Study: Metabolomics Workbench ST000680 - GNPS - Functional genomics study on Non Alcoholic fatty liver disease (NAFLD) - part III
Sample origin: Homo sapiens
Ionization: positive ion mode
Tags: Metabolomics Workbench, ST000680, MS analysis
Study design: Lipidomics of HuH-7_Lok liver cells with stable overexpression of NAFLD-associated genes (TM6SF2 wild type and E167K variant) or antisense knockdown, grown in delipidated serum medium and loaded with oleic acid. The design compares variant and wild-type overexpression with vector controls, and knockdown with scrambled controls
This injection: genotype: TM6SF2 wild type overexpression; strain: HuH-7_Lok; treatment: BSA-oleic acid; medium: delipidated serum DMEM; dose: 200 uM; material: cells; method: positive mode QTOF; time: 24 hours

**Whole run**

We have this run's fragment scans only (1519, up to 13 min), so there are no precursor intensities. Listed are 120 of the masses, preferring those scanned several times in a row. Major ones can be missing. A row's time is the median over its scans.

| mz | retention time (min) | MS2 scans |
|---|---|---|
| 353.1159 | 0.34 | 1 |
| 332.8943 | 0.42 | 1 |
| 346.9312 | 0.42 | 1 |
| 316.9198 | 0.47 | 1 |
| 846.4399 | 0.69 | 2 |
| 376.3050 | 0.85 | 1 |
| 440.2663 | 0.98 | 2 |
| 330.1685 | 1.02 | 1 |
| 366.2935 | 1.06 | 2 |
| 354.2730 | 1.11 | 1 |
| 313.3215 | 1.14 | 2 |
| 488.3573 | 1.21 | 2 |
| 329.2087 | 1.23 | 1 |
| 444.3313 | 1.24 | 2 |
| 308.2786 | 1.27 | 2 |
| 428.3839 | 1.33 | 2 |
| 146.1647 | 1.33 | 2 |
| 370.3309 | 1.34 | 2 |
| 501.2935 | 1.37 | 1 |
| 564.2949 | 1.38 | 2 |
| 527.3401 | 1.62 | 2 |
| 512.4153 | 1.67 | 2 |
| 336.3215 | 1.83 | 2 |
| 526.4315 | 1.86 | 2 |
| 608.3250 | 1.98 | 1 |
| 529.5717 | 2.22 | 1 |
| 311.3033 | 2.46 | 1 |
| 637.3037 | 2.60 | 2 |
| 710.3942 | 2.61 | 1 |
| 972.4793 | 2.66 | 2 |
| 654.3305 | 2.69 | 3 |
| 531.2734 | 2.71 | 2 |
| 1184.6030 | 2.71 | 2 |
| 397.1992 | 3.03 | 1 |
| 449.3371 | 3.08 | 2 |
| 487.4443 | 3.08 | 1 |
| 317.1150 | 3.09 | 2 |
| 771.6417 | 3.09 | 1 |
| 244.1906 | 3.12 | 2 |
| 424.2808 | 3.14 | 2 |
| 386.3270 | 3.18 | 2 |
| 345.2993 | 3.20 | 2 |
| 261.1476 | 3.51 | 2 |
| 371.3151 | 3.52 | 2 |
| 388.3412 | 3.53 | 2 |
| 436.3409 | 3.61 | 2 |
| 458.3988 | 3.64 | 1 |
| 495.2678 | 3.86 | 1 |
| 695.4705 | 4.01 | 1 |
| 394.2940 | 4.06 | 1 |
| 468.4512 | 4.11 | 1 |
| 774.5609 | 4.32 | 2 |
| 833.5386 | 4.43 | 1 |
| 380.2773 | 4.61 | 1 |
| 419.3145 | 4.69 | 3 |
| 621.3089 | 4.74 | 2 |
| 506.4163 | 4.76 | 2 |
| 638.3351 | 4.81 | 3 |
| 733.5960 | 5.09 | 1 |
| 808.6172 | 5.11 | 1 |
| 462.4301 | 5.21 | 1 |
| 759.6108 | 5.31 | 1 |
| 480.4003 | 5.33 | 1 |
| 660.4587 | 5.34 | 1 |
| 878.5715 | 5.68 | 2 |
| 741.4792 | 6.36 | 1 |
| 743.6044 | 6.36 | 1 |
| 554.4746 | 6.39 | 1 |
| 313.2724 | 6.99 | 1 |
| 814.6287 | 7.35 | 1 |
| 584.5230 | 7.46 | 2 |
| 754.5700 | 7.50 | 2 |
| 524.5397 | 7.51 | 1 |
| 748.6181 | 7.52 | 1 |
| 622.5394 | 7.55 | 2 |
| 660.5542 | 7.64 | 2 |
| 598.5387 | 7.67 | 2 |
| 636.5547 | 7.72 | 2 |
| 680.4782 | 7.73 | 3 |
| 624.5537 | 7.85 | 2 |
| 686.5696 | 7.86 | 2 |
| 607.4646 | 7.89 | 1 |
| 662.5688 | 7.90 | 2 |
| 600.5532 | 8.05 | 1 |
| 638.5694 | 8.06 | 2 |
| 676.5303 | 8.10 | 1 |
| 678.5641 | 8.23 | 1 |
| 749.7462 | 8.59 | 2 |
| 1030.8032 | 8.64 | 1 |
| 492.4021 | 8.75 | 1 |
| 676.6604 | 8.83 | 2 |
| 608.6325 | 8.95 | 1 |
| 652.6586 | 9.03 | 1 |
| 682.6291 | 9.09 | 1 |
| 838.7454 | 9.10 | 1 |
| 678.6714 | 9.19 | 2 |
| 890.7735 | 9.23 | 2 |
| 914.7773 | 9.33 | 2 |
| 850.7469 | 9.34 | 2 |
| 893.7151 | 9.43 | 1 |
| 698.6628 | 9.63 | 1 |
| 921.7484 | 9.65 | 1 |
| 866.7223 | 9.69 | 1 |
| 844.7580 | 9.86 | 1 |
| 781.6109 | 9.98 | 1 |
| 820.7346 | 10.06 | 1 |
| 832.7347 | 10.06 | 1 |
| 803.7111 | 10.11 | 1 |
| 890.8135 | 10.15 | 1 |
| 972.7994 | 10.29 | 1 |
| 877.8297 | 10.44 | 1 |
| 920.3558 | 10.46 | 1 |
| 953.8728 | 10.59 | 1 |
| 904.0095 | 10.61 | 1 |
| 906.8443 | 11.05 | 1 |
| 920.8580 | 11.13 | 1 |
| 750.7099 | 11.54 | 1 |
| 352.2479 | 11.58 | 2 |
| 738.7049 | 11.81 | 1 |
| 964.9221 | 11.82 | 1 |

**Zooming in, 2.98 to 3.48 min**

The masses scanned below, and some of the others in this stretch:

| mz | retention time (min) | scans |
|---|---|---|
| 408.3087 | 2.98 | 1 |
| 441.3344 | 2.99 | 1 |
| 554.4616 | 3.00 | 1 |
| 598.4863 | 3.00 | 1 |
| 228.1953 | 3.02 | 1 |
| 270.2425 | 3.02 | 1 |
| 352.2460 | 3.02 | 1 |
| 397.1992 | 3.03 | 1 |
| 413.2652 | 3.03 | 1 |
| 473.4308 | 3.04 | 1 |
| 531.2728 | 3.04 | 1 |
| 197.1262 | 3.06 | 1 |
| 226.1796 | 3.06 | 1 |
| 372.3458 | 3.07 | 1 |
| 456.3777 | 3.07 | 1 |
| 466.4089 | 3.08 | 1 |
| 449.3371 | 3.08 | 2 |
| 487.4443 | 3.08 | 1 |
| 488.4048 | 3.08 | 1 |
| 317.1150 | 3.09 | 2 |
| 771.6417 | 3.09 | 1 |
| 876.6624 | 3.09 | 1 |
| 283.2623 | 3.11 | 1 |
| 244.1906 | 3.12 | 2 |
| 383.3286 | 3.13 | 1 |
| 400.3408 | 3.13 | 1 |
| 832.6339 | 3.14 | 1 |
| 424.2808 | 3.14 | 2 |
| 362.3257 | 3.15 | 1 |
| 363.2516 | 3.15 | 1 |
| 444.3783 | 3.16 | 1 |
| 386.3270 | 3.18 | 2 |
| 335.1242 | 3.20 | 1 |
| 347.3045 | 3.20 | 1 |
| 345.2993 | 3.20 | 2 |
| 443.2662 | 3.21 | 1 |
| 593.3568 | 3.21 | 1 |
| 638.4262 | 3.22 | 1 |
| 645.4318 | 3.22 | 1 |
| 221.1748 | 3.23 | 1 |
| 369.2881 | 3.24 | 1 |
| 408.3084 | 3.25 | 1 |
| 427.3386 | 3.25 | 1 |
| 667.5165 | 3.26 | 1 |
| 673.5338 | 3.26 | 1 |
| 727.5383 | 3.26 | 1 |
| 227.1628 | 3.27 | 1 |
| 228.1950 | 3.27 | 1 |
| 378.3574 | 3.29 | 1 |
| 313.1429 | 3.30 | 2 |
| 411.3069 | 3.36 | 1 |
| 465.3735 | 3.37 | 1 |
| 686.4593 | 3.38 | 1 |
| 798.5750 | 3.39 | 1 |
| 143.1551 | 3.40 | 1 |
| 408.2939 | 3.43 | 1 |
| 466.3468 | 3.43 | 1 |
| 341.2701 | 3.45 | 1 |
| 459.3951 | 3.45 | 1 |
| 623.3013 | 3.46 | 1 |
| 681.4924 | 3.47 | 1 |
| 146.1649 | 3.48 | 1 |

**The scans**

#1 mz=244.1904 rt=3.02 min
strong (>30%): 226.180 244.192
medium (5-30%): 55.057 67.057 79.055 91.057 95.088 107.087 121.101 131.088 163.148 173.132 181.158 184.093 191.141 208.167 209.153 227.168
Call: Losses from the precursor: H2O to 226.180. Likely formula C13H25NO3 ([M+H]+, ion C13H26NO3+).

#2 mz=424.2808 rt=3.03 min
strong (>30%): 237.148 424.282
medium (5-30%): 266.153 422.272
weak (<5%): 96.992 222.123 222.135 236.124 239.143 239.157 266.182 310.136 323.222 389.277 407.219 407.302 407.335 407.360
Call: Candidate ion formulas, none certain: C27H38NO3+ 0.15.

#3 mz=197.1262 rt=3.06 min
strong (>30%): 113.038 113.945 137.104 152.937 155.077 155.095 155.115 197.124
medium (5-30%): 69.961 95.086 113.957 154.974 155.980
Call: Losses from the precursor: C2H2O to 155.115.

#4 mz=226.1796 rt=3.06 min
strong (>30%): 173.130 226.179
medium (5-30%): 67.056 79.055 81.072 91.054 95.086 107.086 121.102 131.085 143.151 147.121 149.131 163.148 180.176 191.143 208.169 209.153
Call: Comes out with scan 1, and the two masses fit one molecule, C13H25NO3, as [M+H]+ there and [M+H-H2O]+ here. The ion is then C13H24NO2+.

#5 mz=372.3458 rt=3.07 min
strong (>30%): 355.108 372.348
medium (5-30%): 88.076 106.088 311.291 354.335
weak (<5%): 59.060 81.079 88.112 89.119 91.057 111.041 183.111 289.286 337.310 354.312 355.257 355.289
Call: Losses from the precursor: H2O to 354.335. Ion formula C22H46NO3+; adduct and structure open. This scan alone may not settle the call.

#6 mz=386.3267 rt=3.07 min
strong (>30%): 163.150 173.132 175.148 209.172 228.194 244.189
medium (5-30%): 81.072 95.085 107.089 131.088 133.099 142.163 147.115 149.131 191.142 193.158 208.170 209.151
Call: Fragments with one fitting formula: 173.132 C13H17+, 95.085 C7H11+.

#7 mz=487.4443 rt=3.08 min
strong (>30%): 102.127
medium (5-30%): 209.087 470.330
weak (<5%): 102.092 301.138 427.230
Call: Fragments with one fitting formula: 102.127 C6H16N+. Candidate ion formulas, none certain: C28H59N2O4+ 0.42.

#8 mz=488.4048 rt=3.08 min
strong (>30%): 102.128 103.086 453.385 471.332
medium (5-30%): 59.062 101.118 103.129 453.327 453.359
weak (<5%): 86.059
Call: Fragments with one fitting formula: 103.086 C4H11N2O+, 102.128 C6H16N+.

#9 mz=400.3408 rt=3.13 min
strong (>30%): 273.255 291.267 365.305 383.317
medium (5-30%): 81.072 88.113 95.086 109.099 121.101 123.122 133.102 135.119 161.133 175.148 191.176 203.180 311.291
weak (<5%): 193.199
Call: Losses from the precursor: NH3 to 383.317, H2O + NH3 to 365.305. Fragments with one fitting formula: 161.133 C12H17+, 133.102 C10H13+, 121.101 C9H13+, 95.086 C7H11+. Candidate ion formulas, none certain: C23H46NO4+ 0.94.

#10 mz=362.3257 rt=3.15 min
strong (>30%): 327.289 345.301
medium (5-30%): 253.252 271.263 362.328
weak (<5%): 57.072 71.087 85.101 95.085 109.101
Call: Losses from the precursor: NH3 to 345.301, H2O + NH3 to 327.289. Likely the lipid MG 17:0 (C20H40O4, [M+NH4]+).

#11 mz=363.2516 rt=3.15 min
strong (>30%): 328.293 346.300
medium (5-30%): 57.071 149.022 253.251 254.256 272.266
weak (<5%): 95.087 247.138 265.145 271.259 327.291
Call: Tentative composition C22H35O4+. Much of the strong signal is not assigned to this ion.

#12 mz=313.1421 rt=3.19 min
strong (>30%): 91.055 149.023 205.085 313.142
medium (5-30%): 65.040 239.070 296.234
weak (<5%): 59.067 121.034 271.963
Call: Likely Benzyl butyl phthalate, CCCCOC(=O)c1ccccc1C(=O)OCc1ccccc1 or a close isomer (C19H20O4, [M+H]+). Class: Benzene and substituted derivatives.
Possible structures for C19H20O4 [M+H]+ (probability):
Benzyl butyl phthalate, CCCCOC(=O)c1ccccc1C(=O)OCc1ccccc1 (0.48)
none of these (0.52)

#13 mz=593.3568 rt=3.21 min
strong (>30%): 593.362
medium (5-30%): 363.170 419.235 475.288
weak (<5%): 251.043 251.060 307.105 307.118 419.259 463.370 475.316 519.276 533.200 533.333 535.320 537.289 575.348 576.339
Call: Candidate ion formulas, none certain: C35H49N2O6+ 0.31.

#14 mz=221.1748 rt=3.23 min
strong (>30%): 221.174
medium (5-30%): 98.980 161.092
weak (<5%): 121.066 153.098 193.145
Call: Losses from the precursor: C2H4 to 193.145.

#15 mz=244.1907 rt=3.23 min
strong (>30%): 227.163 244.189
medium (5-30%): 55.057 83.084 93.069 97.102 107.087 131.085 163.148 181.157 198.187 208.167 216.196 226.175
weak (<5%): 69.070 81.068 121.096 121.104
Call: Losses from the precursor: CO to 216.196, CH2O2 to 198.187. Tentative composition C13H26NO3+. This scan alone may not settle the call.

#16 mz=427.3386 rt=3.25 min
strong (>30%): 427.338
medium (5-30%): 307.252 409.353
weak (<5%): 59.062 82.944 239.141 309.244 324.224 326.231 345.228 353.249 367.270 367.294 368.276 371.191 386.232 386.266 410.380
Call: Tentative composition C23H48NaO5+. Another ion of the same compound would help confirm this.

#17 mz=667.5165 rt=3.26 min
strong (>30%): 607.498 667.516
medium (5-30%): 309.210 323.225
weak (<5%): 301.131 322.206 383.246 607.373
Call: Losses from the precursor: C2H4O2 to 607.498. Candidate ion formulas, none certain: C36H77O6P2+ 0.25.

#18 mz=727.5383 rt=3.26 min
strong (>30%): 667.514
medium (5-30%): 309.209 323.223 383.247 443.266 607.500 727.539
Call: Candidate ion formulas, none certain: C40H76N2O7P+ 0.09.

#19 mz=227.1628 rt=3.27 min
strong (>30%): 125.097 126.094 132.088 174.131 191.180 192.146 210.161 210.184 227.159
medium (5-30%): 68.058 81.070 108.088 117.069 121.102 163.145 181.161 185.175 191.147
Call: Fragments with one fitting formula: 81.070 C6H9+.

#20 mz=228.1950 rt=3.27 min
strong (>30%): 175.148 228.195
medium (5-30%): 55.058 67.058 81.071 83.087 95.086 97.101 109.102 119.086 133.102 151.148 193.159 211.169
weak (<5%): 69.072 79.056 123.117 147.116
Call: Ion formula C13H26NO2+; adduct and structure open. Class: Fatty Acyls.

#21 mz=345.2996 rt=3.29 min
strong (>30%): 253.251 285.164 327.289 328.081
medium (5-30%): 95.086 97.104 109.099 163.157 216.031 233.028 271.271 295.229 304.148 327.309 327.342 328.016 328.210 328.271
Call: Elutes with scan 10, and together they fit one molecule, C20H40O4, as [M+NH4]+ there and [M+H]+ here. Without that clue: Losses from the precursor: H2O to 327.289. Fragments with one fitting formula: 95.086 C7H11+.

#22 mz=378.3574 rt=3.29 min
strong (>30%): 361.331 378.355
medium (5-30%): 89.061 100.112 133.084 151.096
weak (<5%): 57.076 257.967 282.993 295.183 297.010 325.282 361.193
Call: Losses from the precursor: NH3 to 361.331. Fragments with one fitting formula: 100.112 C6H14N+, 89.061 C4H9O2+.

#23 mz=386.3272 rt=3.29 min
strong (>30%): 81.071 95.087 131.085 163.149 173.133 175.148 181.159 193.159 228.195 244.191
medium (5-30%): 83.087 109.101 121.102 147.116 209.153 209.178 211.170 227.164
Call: Tentative composition C22H44NO4+. This scan alone may not settle the call.

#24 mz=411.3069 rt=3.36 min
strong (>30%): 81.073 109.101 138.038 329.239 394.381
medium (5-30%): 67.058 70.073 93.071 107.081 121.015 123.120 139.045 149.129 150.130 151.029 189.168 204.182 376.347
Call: Fragments with one fitting formula: 109.101 C8H13+, 107.081 C3H11N2O2+.

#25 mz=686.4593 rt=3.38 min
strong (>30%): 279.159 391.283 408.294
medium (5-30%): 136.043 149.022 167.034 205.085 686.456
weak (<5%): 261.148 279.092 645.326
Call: Tentative composition C40H64NO8+. Another ion of the same compound would help confirm this.

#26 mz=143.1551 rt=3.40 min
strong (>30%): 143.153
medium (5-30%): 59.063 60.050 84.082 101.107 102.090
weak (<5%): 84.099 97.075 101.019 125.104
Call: Losses from the precursor: C3H6 to 101.107, C3H9N to 84.082. Fragments with one fitting formula: 101.107 C5H13N2+.

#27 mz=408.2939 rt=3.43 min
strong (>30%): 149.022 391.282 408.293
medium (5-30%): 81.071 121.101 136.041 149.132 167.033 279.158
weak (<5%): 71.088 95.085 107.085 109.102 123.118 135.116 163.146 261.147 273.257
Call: Tentative composition C24H42NO2S+. This scan alone may not settle the call. Much of the strong signal is not assigned to this ion.

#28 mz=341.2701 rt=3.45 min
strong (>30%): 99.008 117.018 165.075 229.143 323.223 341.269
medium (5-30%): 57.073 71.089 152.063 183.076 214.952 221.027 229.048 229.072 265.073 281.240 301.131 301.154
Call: Likely Bis(2-ethylhexyl), CCCCC(CC)COC(=O)C=CC(=O)OCC(CC)CCCC (C20H36O4, [M+H]+). Class: Fatty Acyls. This scan alone may not settle the call.
Possible structures for C20H36O4 [M+H]+ (probability):
Bis(2-ethylhexyl), CCCCC(CC)COC(=O)C=CC(=O)OCC(CC)CCCC (0.73)
none of these (0.27)

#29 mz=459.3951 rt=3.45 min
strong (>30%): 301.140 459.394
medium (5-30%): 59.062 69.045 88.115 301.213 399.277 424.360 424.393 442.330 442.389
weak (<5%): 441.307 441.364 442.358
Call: Losses from the precursor: H2O + NH3 to 424.360. Fragments with one fitting formula: 69.045 C3H5N2+.

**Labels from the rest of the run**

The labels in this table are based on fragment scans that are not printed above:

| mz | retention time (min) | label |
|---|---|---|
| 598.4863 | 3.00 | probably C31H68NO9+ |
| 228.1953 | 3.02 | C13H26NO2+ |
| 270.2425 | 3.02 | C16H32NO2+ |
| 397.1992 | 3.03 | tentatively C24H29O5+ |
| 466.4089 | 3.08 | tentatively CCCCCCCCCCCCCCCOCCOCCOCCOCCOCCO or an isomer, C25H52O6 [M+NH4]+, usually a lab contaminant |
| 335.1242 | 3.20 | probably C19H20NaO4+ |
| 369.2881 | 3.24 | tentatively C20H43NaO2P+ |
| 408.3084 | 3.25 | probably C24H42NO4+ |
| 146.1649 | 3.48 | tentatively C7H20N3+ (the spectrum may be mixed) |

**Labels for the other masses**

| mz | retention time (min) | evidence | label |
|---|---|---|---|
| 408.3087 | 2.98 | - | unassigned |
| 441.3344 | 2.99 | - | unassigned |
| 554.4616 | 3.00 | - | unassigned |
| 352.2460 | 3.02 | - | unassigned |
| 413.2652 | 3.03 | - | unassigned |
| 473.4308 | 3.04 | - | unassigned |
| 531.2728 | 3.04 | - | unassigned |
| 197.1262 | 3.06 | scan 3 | unassigned |
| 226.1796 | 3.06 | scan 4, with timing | probably [M+H-H2O]+ of the molecule that gives 244.1906 (C13H25NO3) |
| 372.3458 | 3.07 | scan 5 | probably C22H46NO3+ |
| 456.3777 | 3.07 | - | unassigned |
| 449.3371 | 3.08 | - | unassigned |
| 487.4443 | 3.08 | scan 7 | unassigned |
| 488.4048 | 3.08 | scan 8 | unassigned |
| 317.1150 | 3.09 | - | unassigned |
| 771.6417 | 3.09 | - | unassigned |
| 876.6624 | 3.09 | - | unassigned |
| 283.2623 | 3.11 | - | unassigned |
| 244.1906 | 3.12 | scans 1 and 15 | probably C13H25NO3 [M+H]+ |
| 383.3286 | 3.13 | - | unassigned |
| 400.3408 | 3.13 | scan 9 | unassigned |
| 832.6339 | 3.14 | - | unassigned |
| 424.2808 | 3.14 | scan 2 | unassigned |
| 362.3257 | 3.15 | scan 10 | likely MG 17:0, C20H40O4 [M+NH4]+ |
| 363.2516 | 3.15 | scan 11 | tentatively C22H35O4+ (the spectrum may be mixed) |
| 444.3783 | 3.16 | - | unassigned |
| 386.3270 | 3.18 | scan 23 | tentatively C22H44NO4+ |
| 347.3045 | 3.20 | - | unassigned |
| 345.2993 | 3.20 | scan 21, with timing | probably [M+H]+ of the molecule that gives 362.3257 (likely MG 17:0) |
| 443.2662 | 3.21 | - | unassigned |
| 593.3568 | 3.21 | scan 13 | unassigned |
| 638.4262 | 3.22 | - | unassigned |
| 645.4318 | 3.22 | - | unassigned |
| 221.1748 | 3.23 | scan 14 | unassigned |
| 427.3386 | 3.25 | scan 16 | tentatively C23H48NaO5+ |
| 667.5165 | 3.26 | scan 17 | unassigned |
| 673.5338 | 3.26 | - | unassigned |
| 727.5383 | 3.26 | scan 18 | unassigned |
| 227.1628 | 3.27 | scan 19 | unassigned |
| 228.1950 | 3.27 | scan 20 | C13H26NO2+ |
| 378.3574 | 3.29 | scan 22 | unassigned |
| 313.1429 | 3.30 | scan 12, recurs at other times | likely Benzyl butyl phthalate or an isomer, C19H20O4 [M+H]+, usually a lab contaminant (perhaps background, or a peak's tail) |
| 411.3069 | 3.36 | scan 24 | unassigned |
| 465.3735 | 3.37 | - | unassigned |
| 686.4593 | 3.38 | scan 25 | tentatively C40H64NO8+ |
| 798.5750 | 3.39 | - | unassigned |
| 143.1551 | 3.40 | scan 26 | unassigned |
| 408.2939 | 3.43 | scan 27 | tentatively C24H42NO2S+ (the spectrum may be mixed) |
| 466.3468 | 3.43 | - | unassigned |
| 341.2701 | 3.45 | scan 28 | likely Bis(2-ethylhexyl), C20H36O4 [M+H]+, usually a lab contaminant |
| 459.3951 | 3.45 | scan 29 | unassigned |
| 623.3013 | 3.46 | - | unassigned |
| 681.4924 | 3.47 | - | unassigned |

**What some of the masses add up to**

- At 3.12 min, 2 masses probably come from one molecule, C13H25NO3: 244.1906 [M+H]+ and 226.1796 [M+H-H2O]+.
- At 3.15 min, 2 masses probably come from one molecule, likely MG 17:0 (C20H40O4): 362.3257 [M+NH4]+ and 345.2993 [M+H]+.